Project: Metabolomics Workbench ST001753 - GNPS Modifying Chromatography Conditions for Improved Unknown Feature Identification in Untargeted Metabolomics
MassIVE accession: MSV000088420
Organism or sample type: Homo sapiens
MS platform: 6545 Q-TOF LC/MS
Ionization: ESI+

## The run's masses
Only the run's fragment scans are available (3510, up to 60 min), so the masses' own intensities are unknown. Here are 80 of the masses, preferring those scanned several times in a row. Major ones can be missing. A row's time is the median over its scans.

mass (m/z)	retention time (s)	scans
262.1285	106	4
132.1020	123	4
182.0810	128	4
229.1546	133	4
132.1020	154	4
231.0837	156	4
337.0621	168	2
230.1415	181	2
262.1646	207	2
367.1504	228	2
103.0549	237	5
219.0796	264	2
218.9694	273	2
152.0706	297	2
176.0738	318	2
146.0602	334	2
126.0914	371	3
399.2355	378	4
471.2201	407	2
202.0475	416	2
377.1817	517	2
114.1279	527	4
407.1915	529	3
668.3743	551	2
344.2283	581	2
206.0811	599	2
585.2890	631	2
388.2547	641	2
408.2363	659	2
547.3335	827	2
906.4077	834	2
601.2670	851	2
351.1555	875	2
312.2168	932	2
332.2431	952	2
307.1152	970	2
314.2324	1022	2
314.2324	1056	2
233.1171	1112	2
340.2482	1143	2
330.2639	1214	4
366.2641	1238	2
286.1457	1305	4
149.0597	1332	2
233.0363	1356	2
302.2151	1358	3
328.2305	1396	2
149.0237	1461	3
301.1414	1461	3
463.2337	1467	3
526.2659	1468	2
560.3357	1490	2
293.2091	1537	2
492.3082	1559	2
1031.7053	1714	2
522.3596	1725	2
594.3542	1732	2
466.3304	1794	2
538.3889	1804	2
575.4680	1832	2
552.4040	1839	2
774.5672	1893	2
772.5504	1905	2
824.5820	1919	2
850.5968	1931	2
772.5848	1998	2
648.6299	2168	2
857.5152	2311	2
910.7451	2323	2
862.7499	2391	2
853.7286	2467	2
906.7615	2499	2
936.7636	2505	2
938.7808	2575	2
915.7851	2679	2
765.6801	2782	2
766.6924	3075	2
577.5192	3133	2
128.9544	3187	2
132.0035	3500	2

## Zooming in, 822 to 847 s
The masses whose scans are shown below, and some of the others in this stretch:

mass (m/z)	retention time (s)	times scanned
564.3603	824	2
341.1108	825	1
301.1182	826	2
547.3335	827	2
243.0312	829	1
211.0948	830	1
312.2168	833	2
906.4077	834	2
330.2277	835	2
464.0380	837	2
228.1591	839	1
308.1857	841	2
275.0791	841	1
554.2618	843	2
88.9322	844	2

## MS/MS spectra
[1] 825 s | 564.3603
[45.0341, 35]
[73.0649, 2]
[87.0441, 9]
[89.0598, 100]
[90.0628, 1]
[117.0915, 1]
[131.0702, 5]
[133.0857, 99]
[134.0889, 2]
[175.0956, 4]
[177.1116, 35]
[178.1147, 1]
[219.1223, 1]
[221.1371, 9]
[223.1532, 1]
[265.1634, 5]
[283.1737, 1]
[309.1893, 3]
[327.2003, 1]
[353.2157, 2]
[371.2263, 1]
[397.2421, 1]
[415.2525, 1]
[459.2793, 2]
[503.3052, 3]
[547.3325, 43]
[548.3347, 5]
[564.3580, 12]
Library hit: dodecaethylene glycol; C24H50O13; [M+NH4]+; OCCOCCOCCOCCOCCOCCOCCOCCOCCOCCOCCOCCO.
Annotated peaks: m/z 564.3580 C24H54NO13+ precursor; m/z 547.3325 C24H51O13+ (loss of NH3); m/z 503.3052 C22H47O12+ from *OCCOCCOCCOCCOCCOCCOCCOCCOCCOCCOCCO; m/z 309.1893 C14H29O7+ from *CCOCCOCCOCCOCCOCCOCCO; m/z 265.1634 C12H25O6+ from *CCOCCOCCOCCOCCOCCO; m/z 221.1371 C10H21O5+ from *CCOCCOCCOCCOCCO; m/z 177.1116 C8H17O4+ from *CCOCCOCCOCCO; m/z 175.0956 C8H15O4+; m/z 133.0857 C6H13O3+ from *CCOCCOCCO; m/z 131.0702 C6H11O3+; m/z 117.0915 C6H13O2+; m/z 89.0598 C4H9O2+ from *CCOCCO; m/z 87.0441 C4H7O2+; m/z 73.0649 C4H9O+

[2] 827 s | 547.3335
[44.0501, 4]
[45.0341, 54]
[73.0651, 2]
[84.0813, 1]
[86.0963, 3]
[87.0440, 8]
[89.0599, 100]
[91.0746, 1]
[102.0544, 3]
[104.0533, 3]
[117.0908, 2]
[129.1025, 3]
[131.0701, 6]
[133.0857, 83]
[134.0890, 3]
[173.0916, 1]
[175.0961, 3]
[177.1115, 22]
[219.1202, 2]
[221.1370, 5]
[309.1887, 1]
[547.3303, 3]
Elutes with scan 1, and together they fit one molecule, C24H50O13, as [M+NH4]+ there and [M+H]+ here. [M+H]+ of C24H50O13, probably dodecaethylene glycol, OCCOCCOCCOCCOCCOCCOCCOCCOCCOCCOCCOCCO. (p = 0.81).
Candidates for C24H50O13 [M+H]+, with the chance of each: dodecaethylene glycol, OCCOCCOCCOCCOCCOCCOCCOCCOCCOCCOCCOCCO (0.81); other (0.19)
Annotated peaks: m/z 547.3303 C24H51O13+ precursor; m/z 221.1370 C10H21O5+ from *CCOCCOCCOCCOCCO; m/z 177.1115 C8H17O4+ from *CCOCCOCCOCCO; m/z 133.0857 C6H13O3+ from *CCOCCOCCO; m/z 131.0701 C6H11O3+; m/z 89.0599 C4H9O2+ from *CCOCCO; m/z 87.0440 C4H7O2+; m/z 45.0341 C2H5O+

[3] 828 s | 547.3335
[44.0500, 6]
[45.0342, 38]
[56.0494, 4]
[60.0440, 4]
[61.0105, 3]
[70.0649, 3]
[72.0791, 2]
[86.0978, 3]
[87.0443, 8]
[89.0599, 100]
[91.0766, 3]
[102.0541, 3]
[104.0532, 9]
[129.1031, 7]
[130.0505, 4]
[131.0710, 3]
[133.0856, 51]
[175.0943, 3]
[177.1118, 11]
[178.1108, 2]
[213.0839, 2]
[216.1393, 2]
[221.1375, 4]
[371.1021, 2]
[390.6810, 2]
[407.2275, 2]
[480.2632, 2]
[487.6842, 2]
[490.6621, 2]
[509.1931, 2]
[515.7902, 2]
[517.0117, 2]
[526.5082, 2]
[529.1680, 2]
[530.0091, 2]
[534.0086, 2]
Appears at about the same time as scan 1, and together they fit one molecule, C24H50O13, as [M+NH4]+ there and [M+H]+ here. Tentatively dodecaethylene glycol, OCCOCCOCCOCCOCCOCCOCCOCCOCCOCCOCCOCCO (C24H50O13, [M+H]+). (p = 0.52).
Candidates for C24H50O13 [M+H]+, with the chance of each: dodecaethylene glycol, OCCOCCOCCOCCOCCOCCOCCOCCOCCOCCOCCOCCO (0.52); other (0.48)
Annotated peaks: m/z 221.1375 C10H21O5+; m/z 177.1118 C8H17O4+; m/z 133.0856 C6H13O3+; m/z 89.0599 C4H9O2+; m/z 87.0443 C4H7O2+; m/z 45.0342 C2H5O+

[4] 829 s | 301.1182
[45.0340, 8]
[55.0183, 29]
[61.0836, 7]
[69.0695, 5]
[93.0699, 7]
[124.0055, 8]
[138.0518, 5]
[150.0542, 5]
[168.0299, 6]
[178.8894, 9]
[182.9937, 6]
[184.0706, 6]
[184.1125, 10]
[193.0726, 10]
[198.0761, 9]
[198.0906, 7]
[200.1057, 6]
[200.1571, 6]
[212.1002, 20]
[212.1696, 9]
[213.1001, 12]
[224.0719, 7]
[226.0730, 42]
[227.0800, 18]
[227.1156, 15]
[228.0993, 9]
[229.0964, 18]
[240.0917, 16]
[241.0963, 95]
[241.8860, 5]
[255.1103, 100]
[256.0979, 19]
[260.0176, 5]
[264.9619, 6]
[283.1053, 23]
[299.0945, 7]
Likely formula C16H16N2O4 ([M+H]+, ion C16H17N2O4+). (p = 0.91).
Annotated peaks: m/z 256.0979 C15H14NO3+ (loss of CH3NO); m/z 241.0963 C14H13N2O2+ (loss of C2H4O2); m/z 229.0964 C13H13N2O2+ (loss of C3H4O2); m/z 227.0800 C13H11N2O2+ (loss of C3H6O2); m/z 226.0730 C13H10N2O2+•; m/z 200.1057 C13H14NO+ (loss of C3H3NO3); m/z 198.0906 C13H12NO+ (loss of C3H5NO3); m/z 198.0761 C9H12NO4+ (loss of C7H5N); m/z 184.1125 C13H14N+ (loss of C3H3NO4); m/z 168.0299 C7H6NO4+ (loss of C9H11N); m/z 150.0542 C8H8NO2+ (loss of C8H9NO2); m/z 93.0699 C7H9+; m/z 69.0695 C5H9+; m/z 55.0183 C3H3O+; m/z 45.0340 C2H5O+

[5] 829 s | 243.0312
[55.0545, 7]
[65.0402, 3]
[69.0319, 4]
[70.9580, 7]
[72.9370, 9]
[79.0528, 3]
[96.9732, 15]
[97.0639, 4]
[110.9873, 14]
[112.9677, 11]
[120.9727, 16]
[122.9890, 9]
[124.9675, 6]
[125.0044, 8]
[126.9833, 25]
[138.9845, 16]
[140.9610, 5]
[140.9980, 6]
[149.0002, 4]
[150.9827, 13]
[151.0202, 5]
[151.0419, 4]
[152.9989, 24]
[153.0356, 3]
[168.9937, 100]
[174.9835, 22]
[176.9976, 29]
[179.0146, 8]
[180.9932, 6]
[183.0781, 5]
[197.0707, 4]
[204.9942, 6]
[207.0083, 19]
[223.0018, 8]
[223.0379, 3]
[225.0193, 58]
Probably not a sample metabolite as such: iron adduct ion, FeC10H14NONa+. (p = 0.87)

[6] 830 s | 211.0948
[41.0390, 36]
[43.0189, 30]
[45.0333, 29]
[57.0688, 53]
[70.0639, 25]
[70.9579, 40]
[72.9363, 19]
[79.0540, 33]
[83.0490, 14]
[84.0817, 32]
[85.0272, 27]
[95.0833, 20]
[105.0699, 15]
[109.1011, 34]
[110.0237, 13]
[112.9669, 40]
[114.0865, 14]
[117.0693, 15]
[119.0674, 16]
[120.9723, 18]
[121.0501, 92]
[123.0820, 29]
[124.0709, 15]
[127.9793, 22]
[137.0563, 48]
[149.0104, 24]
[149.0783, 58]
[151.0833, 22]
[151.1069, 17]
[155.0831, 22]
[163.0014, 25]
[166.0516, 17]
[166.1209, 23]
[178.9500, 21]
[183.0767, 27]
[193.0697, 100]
Low-mass fragments fit 117.0693 C9H9+, 109.1011 C8H13+, 105.0699 C8H9+, 79.0540 C6H7+, 57.0688 C4H9+, 45.0333 C2H5O+, 41.0390 C3H5+. No confident formula. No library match.

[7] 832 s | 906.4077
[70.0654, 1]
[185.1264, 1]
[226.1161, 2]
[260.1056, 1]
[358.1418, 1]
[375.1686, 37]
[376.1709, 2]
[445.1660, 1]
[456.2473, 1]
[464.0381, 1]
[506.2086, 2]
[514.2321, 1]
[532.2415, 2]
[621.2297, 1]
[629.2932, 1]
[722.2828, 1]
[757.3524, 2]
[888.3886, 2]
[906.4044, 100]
[M+H]+ of C37H63N9O13S2; a weak lead is CSCCC(NC(=O)C(CCC(N)=O)NC(=O)C1CCCN1C(=O)C(CCSC)NC(=O)C(CC(=O)O)NC(=O)C(NC(=O)C(CC(C)C)NC(=O)C(C)N)C(C)O)C(=O)O or something close to it. (p = 0.51). Likely class: Polypeptides.
Candidates for C37H63N9O13S2 [M+H]+, with the chance of each: CSCCC(NC(=O)C(CCC(N)=O)NC(=O)C1CCCN1C(=O)C(CCSC)NC(=O)C(CC(=O)O)NC(=O)C(NC(=O)C(CC(C)C)NC(=O)C(C)N)C(C)O)C(=O)O (0.38); other (0.62)
Annotated peaks: m/z 906.4044 C37H64N9O13S2+ precursor; m/z 888.3886 C37H62N9O12S2+ (loss of H2O)

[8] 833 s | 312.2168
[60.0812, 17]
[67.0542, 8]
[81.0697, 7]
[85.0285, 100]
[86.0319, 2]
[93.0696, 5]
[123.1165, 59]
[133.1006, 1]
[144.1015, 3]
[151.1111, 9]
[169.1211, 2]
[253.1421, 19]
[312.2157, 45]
CAR 10:2, C17H29NO4, [M+H]+; acylcarnitine by its class-specific fragments. The chain is known only by its carbons and double bonds.
Annotated peaks: m/z 312.2157 C17H30NO4+ precursor; m/z 253.1421 C14H21O4+ (loss of C3H9N); m/z 151.1111 C10H15O+ (loss of C7H15NO3); m/z 123.1165 C9H15+ (loss of C8H15NO4); m/z 93.0696 C7H9+; m/z 85.0285 C4H5O2+; m/z 81.0697 C6H9+; m/z 67.0542 C5H7+; m/z 60.0812 C3H10N+

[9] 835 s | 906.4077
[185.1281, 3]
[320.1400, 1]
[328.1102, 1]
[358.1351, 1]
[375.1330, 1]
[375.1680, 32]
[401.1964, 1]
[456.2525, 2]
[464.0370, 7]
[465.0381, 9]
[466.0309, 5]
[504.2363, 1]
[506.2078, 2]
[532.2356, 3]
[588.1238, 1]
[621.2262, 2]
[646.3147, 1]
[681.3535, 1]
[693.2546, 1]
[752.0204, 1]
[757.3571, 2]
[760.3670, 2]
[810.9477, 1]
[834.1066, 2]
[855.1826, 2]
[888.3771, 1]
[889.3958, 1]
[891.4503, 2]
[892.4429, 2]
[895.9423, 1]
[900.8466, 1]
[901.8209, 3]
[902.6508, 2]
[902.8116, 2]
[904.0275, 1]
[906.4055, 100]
[M+H]+ of C37H63N9O13S2; a weak lead is CSCCC(NC(=O)C(CCC(N)=O)NC(=O)C1CCCN1C(=O)C(CCSC)NC(=O)C(CC(=O)O)NC(=O)C(NC(=O)C(CC(C)C)NC(=O)C(C)N)C(C)O)C(=O)O or something close to it. A better scan would help confirm this. (p = 0.50).
Candidates for C37H63N9O13S2 [M+H]+, with the chance of each: CSCCC(NC(=O)C(CCC(N)=O)NC(=O)C1CCCN1C(=O)C(CCSC)NC(=O)C(CC(=O)O)NC(=O)C(NC(=O)C(CC(C)C)NC(=O)C(C)N)C(C)O)C(=O)O (0.27); other (0.73)
Annotated peaks: m/z 906.4055 C37H64N9O13S2+ precursor; m/z 185.1281 C9H17N2O2+

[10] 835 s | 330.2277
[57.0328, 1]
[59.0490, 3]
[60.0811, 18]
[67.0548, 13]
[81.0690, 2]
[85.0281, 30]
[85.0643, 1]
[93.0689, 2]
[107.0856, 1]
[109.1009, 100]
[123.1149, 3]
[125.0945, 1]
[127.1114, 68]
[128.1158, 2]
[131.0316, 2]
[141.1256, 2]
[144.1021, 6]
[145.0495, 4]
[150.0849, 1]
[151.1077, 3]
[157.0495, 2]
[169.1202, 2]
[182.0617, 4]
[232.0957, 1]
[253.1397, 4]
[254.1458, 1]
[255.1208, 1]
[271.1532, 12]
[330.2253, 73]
Likely formula C17H31NO5 ([M+H]+, ion C17H32NO5+). (p = 0.90).
Annotated peaks: m/z 330.2253 C17H32NO5+ precursor; m/z 271.1532 C14H23O5+ (loss of C3H9N); m/z 144.1021 C7H14NO2+ (loss of C10H18O3); m/z 127.1114 C8H15O+; m/z 109.1009 C8H13+; m/z 85.0281 C4H5O2+; m/z 67.0548 C5H7+; m/z 60.0811 C3H10N+

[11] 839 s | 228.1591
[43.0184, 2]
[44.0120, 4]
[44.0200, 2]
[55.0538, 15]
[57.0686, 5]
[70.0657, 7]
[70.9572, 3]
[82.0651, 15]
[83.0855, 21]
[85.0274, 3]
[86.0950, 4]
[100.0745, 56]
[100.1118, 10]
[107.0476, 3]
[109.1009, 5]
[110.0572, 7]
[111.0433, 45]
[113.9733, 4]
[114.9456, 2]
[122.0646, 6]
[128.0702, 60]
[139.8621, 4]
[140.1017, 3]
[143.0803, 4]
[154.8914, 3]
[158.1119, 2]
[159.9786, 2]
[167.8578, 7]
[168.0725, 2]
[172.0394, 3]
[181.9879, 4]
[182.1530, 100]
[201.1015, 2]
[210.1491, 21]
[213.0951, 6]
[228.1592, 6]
Likely formula C12H21NO3 ([M+H]+, ion C12H22NO3+). (p = 0.93).
Candidates for C12H21NO3 [M+H]+, with the chance of each: 6-(cyclohexylamino)-6-oxohexanoic acid, O=C(O)CCCCC(=O)NC1CCCCC1 (0.23); other (0.77)
Annotated peaks: m/z 228.1592 C12H22NO3+ precursor; m/z 210.1491 C12H20NO2+ (loss of H2O); m/z 182.1530 C11H20NO+ (loss of CH2O2); m/z 128.0702 C6H10NO2+ (loss of C6H12O); m/z 111.0433 C6H7O2+ (loss of C6H15NO); m/z 109.1009 C8H13+ (loss of C4H9NO3); m/z 100.1118 C6H14N+ (loss of C6H8O3); m/z 100.0745 C5H10NO+ (loss of C7H12O2); m/z 83.0855 C6H11+ (loss of C6H11NO3); m/z 82.0651 C5H8N+ (loss of C7H14O3); m/z 70.0657 C4H8N+ (loss of C8H14O3); m/z 55.0538 C4H7+ (loss of C8H15NO3)

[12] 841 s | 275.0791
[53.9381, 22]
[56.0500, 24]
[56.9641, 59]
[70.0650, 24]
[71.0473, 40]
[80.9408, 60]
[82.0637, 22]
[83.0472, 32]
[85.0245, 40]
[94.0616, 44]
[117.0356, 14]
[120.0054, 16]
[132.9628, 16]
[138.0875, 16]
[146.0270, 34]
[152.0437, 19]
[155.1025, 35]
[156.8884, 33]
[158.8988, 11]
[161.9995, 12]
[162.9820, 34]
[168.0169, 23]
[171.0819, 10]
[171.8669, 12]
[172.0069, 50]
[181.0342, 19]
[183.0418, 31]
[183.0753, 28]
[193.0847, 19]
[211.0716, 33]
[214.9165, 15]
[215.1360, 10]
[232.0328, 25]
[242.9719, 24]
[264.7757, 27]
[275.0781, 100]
Low-mass fragments fit 70.0650 C4H8N+, 56.0500 C3H6N+. No confident formula. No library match.

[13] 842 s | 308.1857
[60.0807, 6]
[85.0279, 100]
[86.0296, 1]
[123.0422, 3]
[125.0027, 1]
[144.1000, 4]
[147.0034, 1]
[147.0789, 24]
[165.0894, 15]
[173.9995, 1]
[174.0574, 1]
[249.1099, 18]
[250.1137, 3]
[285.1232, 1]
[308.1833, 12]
Best ion formula, uncertain: C17H26NO4+. The call may need more than this one scan. (p = 0.68).
Annotated peaks: m/z 308.1833 C17H26NO4+ precursor; m/z 85.0279 C4H5O2+; m/z 60.0807 C3H10N+

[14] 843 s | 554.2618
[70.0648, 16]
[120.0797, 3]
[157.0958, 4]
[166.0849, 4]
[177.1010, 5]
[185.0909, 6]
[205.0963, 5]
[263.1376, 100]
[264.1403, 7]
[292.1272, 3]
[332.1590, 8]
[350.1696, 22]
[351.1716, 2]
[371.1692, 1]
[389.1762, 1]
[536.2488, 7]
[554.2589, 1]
[M+H]+ of C28H35N5O7; probably NCC(=O)NC(Cc1ccccc1)C(=O)NC(CO)C(=O)N1CCCC1C(=O)NC(Cc1ccccc1)C(=O)O or a near isomer. (p = 0.77).
Annotated peaks: m/z 554.2589 C28H36N5O7+ precursor; m/z 536.2488 C28H34N5O6+ (loss of H2O); m/z 350.1696 C17H24N3O5+; m/z 332.1590 C17H22N3O4+; m/z 263.1376 C14H19N2O3+; m/z 205.0963 C11H13N2O2+; m/z 185.0909 C8H13N2O3+; m/z 177.1010 C10H13N2O+; m/z 70.0648 C4H8N+

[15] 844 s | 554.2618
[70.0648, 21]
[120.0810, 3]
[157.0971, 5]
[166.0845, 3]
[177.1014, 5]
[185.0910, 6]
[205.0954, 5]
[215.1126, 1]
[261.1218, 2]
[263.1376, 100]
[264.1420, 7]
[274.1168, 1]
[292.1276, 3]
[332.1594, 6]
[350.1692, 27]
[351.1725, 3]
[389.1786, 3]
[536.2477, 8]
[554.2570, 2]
[M+H]+ of C28H35N5O7; probably NCC(=O)NC(Cc1ccccc1)C(=O)NC(CO)C(=O)N1CCCC1C(=O)NC(Cc1ccccc1)C(=O)O or a near isomer. (p = 0.77).
Annotated peaks: m/z 554.2570 C28H36N5O7+ precursor; m/z 536.2477 C28H34N5O6+ (loss of H2O); m/z 350.1692 C17H24N3O5+; m/z 332.1594 C17H22N3O4+; m/z 263.1376 C14H19N2O3+; m/z 185.0910 C8H13N2O3+; m/z 177.1014 C10H13N2O+; m/z 157.0971 C7H13N2O2+; m/z 70.0648 C4H8N+

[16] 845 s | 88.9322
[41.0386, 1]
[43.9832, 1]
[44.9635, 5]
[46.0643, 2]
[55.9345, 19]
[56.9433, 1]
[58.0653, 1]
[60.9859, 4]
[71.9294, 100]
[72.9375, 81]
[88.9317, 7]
Likely inorganic or metal-containing ion. (p = 0.80)

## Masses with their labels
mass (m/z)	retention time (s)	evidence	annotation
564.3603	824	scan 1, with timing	probably [M+NH4]+ of the molecule that gives 547.3335 (likely dodecaethylene glycol), usually a lab contaminant
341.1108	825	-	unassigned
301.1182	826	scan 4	probably C16H16N2O4 [M+H]+
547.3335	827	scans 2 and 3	likely dodecaethylene glycol, C24H50O13 [M+H]+, usually a lab contaminant
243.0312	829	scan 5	probably an iron adduct ion
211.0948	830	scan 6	unassigned
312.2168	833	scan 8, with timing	CAR 10:2, C17H29NO4 [M+H]+, though it may just be [M+H-H2O]+ of the molecule that gives 330.2277 (C17H31NO5)
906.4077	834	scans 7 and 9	tentatively CSCCC(NC(=O)C(CCC(N)=O)NC(=O)C1CCCN1C(=O)C(CCSC)NC(=O)C(CC(=O)O)NC(=O)C(NC(=O)C(CC(C)C)NC(=O)C(C)N)C(C)O)C(=O)O or an isomer, C37H63N9O13S2 [M+H]+
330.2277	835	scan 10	probably C17H31NO5 [M+H]+
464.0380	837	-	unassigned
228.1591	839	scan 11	probably C12H21NO3 [M+H]+
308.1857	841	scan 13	tentatively C17H26NO4+
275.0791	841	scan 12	unassigned
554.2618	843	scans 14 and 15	likely NCC(=O)NC(Cc1ccccc1)C(=O)NC(CO)C(=O)N1CCCC1C(=O)NC(Cc1ccccc1)C(=O)O or an isomer, C28H35N5O7 [M+H]+
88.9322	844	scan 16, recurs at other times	probably an inorganic or metal-containing ion (perhaps background, or a peak's tail)

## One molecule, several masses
- At 827 s, 2 masses probably come from one molecule, likely dodecaethylene glycol (C24H50O13), usually a lab contaminant: 547.3335 [M+H]+ and 564.3603 [M+NH4]+.